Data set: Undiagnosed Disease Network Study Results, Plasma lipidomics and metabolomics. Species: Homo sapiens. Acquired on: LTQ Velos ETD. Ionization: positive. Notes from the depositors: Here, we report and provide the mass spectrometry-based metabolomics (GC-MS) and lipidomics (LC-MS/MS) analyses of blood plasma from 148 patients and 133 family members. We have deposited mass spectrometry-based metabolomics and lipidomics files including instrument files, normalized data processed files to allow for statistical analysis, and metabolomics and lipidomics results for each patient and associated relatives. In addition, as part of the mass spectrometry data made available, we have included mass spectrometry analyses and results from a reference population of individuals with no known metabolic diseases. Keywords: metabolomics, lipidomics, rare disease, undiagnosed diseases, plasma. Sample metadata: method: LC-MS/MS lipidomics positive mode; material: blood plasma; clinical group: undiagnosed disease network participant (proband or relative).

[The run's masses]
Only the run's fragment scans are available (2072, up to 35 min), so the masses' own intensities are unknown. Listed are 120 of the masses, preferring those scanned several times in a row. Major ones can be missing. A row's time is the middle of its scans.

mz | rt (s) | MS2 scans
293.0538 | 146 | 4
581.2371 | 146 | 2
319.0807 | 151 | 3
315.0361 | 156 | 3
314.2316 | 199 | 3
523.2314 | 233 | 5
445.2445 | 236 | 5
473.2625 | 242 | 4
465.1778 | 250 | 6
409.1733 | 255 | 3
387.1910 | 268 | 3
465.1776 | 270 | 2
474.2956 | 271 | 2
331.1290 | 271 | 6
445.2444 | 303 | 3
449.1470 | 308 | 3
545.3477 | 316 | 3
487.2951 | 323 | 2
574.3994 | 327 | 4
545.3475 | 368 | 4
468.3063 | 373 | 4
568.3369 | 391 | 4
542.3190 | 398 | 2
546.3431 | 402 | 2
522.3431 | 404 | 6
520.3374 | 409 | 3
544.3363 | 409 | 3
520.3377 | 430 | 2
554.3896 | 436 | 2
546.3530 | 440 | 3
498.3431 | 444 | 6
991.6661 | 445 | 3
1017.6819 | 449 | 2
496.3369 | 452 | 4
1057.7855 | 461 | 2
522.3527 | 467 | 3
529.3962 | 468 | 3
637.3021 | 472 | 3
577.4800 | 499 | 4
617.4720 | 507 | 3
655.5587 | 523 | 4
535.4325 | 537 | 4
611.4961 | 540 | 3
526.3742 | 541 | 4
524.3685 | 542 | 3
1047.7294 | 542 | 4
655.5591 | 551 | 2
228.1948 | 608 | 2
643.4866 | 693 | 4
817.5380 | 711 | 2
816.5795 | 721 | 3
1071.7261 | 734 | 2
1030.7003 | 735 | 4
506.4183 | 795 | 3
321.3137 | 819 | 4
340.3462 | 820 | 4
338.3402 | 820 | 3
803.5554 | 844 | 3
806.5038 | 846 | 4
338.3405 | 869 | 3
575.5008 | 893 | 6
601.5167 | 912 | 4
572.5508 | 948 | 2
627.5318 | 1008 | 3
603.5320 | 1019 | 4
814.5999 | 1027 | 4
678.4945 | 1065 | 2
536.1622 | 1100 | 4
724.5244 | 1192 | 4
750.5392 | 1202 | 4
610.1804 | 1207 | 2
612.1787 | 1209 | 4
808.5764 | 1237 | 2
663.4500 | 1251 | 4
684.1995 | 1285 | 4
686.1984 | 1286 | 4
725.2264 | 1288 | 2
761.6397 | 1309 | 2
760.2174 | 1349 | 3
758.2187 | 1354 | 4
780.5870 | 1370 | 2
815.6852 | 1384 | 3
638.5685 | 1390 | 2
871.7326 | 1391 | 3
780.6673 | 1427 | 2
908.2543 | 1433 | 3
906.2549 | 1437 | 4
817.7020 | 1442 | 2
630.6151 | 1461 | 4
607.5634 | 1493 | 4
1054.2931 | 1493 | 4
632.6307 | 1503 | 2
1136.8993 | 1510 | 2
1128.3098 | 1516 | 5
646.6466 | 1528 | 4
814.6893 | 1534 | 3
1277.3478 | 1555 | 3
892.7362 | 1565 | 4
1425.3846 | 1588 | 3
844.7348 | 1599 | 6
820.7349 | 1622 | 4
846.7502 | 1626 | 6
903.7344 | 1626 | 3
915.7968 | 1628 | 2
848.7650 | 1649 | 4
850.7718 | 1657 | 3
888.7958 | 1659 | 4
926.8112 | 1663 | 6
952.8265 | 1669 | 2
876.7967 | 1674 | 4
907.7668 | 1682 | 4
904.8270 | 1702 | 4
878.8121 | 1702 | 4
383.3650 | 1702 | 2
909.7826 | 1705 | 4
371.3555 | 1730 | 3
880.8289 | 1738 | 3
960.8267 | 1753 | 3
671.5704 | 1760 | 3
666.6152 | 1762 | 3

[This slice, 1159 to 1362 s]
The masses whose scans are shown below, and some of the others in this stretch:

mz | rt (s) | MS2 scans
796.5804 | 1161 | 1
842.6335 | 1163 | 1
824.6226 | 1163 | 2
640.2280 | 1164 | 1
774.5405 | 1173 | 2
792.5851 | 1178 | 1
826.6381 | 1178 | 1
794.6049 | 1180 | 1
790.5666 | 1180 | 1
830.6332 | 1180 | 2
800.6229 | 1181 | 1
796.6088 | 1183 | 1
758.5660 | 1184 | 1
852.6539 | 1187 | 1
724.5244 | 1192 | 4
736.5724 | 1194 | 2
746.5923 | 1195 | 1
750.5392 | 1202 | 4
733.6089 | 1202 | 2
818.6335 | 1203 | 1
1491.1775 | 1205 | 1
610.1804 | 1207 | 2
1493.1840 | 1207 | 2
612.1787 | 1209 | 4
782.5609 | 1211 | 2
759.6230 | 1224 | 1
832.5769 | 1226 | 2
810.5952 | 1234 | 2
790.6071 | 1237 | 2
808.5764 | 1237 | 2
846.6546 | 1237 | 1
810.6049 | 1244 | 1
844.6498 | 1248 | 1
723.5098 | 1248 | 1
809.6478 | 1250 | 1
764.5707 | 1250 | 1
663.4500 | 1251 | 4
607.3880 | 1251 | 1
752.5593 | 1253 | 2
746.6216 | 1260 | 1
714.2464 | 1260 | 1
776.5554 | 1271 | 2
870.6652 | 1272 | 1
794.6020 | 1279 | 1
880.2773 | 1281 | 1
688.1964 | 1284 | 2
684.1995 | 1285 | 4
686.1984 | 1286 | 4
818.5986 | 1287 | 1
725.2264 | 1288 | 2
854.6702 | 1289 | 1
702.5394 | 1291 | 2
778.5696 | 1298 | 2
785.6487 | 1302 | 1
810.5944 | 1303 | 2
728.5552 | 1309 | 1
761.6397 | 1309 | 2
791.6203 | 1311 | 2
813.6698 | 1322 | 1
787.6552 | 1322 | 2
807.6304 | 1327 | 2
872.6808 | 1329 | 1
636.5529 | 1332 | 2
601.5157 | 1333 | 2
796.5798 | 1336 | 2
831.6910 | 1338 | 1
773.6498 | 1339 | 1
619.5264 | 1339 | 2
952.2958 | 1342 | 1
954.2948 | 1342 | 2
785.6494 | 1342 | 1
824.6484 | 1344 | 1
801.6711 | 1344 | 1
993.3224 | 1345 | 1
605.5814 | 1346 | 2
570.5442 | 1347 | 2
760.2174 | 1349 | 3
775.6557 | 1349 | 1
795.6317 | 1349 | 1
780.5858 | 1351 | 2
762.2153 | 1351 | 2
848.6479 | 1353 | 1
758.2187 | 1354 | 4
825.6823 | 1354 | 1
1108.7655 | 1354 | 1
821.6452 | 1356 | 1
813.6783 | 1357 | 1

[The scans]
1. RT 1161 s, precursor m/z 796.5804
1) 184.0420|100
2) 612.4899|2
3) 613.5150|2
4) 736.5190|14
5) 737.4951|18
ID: Tentative composition C45H83NO8P+.

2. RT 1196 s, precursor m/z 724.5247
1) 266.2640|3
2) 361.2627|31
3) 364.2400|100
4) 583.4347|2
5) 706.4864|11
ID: Tentative composition C41H75NO7P+. Class: Glycerophospholipids.

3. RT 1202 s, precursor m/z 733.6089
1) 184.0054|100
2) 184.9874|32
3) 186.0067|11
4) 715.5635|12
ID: Tentative composition C41H84N2O6P+. The selected precursor is its M+2 isotope peak.

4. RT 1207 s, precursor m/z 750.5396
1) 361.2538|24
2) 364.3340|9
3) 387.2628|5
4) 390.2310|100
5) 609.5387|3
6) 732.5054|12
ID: Tentative composition C43H77NO7P+. This scan alone may not settle the call.

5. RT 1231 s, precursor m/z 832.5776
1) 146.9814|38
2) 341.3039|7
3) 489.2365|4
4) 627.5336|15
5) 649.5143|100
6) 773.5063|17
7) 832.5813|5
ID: Mass differences fit C3H9N to 773.5063. Tentatively the lipid PC 38:4 (C46H84NO8P, [M+Na]+).

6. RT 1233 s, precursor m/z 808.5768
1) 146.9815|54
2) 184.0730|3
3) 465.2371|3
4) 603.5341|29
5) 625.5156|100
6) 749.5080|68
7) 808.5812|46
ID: Mass differences fit C3H9N to 749.5080. Tentative composition C44H84NNaO8P+. Class: Glycerophospholipids.

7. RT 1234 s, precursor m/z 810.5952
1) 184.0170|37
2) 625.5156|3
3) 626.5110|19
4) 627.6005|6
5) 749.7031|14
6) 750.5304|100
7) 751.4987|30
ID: Tentative composition C46H85NO8P+. This scan alone may not settle the call. Much of the strong signal is not assigned to this ion.

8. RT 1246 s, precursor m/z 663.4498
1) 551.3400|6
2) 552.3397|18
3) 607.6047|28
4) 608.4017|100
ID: The ion is C42H64O4P+. This scan alone may not settle the call.

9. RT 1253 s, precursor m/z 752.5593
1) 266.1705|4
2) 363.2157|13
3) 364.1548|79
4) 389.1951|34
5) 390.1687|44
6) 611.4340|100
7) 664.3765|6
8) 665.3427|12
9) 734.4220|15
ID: Formula candidates: C41H79NNaO9+ 0.10. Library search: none.

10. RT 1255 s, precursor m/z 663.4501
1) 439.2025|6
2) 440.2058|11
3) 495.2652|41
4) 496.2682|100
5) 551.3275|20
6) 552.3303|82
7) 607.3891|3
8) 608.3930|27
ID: Likely Tris(2,4-di-tert-butylphenyl)phosphate, CC(C)(C)c1ccc(OP(=O)(Oc2ccc(C(C)(C)C)cc2C(C)(C)C)Oc2ccc(C(C)(C)C)cc2C(C)(C)C)c(C(C)(C)C)c1 (C42H63O4P, [M+H]+). Much of the strong signal is not assigned to this ion.

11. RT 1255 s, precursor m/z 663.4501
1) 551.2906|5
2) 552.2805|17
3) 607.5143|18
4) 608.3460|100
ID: The ion is C42H64O4P+. This scan alone may not settle the call. Much of the strong signal is not assigned to this ion.

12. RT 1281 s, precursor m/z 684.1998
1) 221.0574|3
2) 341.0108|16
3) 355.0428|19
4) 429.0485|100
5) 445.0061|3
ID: Reads as siloxane background ion. This scan alone may not settle the call.

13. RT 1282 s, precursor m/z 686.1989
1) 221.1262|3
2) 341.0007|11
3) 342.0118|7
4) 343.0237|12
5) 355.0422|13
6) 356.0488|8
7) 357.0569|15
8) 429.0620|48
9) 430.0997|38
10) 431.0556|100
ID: Reads as siloxane background ion. This scan alone may not settle the call.

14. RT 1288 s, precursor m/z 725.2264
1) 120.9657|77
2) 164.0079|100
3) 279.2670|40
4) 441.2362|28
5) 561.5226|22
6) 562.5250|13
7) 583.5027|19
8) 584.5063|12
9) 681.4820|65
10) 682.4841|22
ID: Tentative composition C33H41O18+. This scan alone may not settle the call. Much of the strong signal is not assigned to this ion.

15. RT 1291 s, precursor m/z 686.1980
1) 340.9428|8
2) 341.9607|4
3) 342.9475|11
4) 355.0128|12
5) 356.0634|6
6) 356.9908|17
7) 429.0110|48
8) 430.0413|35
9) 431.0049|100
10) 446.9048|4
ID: Reads as siloxane background ion. This scan alone may not settle the call.

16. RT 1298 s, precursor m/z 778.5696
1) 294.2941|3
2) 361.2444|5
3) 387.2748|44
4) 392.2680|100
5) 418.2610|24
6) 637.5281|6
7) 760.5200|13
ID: The ion is C45H81NO7P+. Class: Glycerophospholipids. This scan alone may not settle the call.

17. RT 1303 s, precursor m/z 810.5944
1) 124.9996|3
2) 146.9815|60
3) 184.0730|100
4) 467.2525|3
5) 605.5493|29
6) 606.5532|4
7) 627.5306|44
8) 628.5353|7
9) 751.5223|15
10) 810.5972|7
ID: Mass differences fit C3H9N to 751.5223. Tentatively the lipid PC 38:4 (C46H84NO8P, [M+H]+). This scan alone may not settle the call.

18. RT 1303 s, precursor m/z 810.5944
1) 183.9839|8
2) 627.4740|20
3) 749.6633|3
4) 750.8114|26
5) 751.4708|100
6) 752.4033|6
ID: Tentative composition C46H85NO8P+. Much of the strong signal is not assigned to this ion.

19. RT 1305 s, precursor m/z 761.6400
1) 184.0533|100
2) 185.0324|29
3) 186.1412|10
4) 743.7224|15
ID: Tentative composition C43H88N2O6P+. The selected precursor is its M+2 isotope peak.

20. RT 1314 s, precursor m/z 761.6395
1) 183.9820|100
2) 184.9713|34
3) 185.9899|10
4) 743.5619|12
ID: Tentative composition C43H88N2O6P+. The selected precursor is its M+2 isotope peak.

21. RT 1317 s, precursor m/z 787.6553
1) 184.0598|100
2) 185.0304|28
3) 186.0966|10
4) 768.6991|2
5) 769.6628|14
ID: Tentative composition C45H90N2O6P+. The selected precursor is its M+2 isotope peak.

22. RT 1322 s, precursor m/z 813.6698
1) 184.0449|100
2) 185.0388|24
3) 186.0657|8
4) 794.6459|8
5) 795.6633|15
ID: Mass differences fit H2O to 795.6633. Tentative composition C45H93N2NaO6P+. The selected precursor is its M+2 isotope peak.

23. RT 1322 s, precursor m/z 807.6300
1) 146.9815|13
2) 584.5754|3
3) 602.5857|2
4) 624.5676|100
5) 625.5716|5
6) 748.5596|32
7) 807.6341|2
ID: Mass differences fit C3H9N to 748.5596. Tentatively the lipid SM 40:2;O2 (C45H89N2O6P, [M+Na]+).

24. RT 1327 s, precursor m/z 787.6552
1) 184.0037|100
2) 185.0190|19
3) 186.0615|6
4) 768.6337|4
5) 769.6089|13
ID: Tentative composition C45H90N2O6P+. The selected precursor is its M+2 isotope peak.

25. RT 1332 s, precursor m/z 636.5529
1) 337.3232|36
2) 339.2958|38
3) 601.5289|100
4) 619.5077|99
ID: Tentative composition C39H74NO5+. This scan alone may not settle the call. Much of the strong signal is not assigned to this ion.

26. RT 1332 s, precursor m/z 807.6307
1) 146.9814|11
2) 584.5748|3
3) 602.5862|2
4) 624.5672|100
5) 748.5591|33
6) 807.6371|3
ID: Mass differences fit C3H9N to 748.5591. Tentatively the lipid SM 40:2;O2 (C45H89N2O6P, [M+Na]+).

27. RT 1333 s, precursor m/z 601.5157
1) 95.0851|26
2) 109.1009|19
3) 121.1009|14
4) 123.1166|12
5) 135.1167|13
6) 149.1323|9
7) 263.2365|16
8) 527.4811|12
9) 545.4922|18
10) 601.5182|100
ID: Tentative composition C39H69O4+.

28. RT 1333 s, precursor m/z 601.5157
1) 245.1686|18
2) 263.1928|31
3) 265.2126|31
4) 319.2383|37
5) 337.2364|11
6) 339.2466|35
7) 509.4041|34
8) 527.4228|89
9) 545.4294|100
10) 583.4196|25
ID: Tentative composition C39H69O4+. This scan alone may not settle the call. Much of the strong signal is not assigned to this ion.

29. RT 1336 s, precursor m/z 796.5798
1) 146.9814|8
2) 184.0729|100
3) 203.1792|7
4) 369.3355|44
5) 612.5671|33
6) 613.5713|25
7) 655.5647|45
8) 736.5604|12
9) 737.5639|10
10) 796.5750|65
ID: Mass differences fit C2H4O2 to 736.5604, C2H8NO4P to 655.5647. No formula scored well. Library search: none.

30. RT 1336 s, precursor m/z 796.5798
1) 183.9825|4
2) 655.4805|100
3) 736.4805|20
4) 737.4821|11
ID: Tentative composition C45H83NO8P+. Much of the strong signal is not assigned to this ion.

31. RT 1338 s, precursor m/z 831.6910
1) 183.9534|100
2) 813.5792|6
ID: Tentative composition C47H96N2O7P+. This scan alone may not settle the call.

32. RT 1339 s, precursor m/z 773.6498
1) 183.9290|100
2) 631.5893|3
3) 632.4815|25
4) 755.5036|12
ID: Tentative composition C44H90N2O6P+. Much of the strong signal is not assigned to this ion.

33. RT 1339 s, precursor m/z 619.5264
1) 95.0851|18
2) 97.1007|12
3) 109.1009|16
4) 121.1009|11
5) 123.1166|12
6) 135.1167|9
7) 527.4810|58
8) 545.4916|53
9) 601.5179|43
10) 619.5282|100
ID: Mass differences fit H2O to 601.5179. C39H71O5+; most likely C39H70O5 as [M+H]+. No structure assigned.

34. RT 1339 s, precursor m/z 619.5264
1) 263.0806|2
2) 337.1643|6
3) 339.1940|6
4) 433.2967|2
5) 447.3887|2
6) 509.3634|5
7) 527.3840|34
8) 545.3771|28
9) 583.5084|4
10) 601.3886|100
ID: The ion is C39H71O5+. This scan alone may not settle the call. Much of the strong signal is not assigned to this ion.

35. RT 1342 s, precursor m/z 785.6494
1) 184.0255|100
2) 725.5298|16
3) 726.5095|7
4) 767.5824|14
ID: Tentative composition C45H90N2O6P+. This scan alone may not settle the call.

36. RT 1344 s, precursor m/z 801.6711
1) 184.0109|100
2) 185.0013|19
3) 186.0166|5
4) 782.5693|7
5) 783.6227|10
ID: Tentative composition C46H92N2O6P+. The selected precursor is its M+2 isotope peak.

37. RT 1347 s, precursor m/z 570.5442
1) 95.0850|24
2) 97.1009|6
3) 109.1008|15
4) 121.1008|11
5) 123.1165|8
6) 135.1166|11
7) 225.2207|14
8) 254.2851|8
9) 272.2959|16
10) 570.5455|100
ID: Tentative composition C35H72NO4+. This scan alone may not settle the call.

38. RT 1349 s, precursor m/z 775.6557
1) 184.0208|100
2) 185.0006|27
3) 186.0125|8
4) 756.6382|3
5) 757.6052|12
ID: Tentative composition C44H90N2O6P+. The selected precursor is its M+2 isotope peak.

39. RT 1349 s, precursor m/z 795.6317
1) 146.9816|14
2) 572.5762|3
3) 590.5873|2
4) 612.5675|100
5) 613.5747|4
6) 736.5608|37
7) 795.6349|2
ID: Mass differences fit C3H9N to 736.5608. C44H89N2NaO6P+; most likely C44H89N2O6P as [M+Na]+. No structure assigned. Class: Sphingolipids.

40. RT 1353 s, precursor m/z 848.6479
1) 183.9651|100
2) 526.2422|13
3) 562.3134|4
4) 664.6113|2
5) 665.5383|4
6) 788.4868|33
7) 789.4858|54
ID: Tentative composition C50H91NO7P+. This scan alone may not settle the call.

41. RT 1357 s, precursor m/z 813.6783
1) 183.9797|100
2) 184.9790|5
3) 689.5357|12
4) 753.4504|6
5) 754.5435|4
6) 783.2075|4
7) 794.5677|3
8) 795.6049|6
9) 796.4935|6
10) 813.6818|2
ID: C47H94N2O6P+; most likely C47H93N2O6P as [M+H]+. No structure assigned. Class: Sphingolipids. This scan alone may not settle the call.

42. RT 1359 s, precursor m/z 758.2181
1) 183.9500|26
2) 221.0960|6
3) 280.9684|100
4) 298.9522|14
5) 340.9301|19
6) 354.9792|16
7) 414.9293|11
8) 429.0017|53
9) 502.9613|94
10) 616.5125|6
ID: Reads as siloxane background ion. This scan alone may not settle the call.

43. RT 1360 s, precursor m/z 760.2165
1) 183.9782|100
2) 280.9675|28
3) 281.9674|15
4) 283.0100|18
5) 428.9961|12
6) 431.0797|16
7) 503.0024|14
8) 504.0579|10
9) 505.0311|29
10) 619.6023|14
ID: Reads as siloxane background ion. This scan alone may not settle the call.

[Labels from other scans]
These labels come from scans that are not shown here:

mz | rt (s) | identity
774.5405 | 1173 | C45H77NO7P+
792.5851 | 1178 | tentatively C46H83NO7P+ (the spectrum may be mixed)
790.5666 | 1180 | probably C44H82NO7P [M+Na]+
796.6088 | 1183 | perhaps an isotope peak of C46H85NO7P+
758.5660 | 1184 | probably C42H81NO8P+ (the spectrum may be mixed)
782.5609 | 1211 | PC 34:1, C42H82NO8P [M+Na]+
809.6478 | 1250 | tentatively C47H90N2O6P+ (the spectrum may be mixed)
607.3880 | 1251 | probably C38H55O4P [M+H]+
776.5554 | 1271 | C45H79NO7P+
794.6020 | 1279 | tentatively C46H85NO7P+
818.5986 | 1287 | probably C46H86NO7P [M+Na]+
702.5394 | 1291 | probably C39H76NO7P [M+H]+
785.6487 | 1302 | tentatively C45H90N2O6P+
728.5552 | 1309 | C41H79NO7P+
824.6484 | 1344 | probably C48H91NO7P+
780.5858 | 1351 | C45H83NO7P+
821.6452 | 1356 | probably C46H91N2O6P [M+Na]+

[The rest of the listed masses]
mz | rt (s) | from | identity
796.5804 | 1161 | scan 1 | tentatively C45H83NO8P+
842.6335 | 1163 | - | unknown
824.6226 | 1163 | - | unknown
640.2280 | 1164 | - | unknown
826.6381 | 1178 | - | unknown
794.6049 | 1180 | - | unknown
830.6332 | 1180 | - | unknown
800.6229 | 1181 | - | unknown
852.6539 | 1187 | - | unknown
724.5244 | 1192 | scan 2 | tentatively C41H75NO7P+
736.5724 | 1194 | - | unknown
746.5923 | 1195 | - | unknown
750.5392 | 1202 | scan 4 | tentatively C43H77NO7P+
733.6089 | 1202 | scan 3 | perhaps an isotope peak of C41H84N2O6P+
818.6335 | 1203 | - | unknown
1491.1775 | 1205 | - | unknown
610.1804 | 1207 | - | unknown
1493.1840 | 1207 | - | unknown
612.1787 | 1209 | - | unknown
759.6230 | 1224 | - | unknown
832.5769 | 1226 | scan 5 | tentatively PC 38:4, C46H84NO8P [M+Na]+
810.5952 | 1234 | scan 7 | tentatively C46H85NO8P+ (the spectrum may be mixed)
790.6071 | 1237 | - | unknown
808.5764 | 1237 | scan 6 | tentatively C44H84NNaO8P+
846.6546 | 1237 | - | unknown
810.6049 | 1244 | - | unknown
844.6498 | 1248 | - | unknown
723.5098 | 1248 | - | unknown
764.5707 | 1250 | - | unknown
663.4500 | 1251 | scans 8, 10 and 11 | likely Tris(2,4-di-tert-butylphenyl)phosphate, C42H63O4P [M+H]+ (the spectrum may be mixed), usually a lab contaminant
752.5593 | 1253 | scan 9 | unknown
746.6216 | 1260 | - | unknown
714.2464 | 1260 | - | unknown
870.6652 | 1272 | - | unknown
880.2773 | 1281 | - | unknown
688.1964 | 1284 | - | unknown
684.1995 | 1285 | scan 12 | probably a siloxane background ion
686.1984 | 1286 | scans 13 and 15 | probably a siloxane background ion
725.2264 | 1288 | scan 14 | tentatively C33H41O18+ (the spectrum may be mixed)
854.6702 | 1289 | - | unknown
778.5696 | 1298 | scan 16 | probably C45H81NO7P+
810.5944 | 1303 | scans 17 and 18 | tentatively PC 38:4, C46H84NO8P [M+H]+
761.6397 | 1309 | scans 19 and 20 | perhaps an isotope peak of C43H88N2O6P+
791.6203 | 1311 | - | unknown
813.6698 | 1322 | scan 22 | perhaps an isotope peak of C45H93N2NaO6P+
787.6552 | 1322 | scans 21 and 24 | perhaps an isotope peak of C45H90N2O6P+
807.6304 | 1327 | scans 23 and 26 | tentatively SM 40:2;O2, C45H89N2O6P [M+Na]+
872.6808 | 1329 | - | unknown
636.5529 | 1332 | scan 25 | tentatively C39H74NO5+ (the spectrum may be mixed)
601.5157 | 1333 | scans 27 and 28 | tentatively C39H69O4+
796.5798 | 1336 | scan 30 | tentatively C45H83NO8P+ (the spectrum may be mixed)
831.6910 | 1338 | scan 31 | tentatively C47H96N2O7P+
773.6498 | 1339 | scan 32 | tentatively C44H90N2O6P+ (the spectrum may be mixed)
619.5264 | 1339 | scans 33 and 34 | probably C39H70O5 [M+H]+
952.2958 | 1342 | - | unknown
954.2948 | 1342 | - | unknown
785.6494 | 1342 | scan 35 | tentatively C45H90N2O6P+
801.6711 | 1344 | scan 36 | perhaps an isotope peak of C46H92N2O6P+
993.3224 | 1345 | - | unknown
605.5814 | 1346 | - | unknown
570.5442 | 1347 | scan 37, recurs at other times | tentatively C35H72NO4+ (perhaps background, or a peak's tail)
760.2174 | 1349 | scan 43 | probably a siloxane background ion
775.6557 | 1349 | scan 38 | perhaps an isotope peak of C44H90N2O6P+
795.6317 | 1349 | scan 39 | probably C44H89N2O6P [M+Na]+
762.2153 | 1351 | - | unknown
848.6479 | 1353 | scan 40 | tentatively C50H91NO7P+
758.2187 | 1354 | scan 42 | probably a siloxane background ion
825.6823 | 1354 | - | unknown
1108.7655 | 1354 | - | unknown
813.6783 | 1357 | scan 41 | probably C47H93N2O6P [M+H]+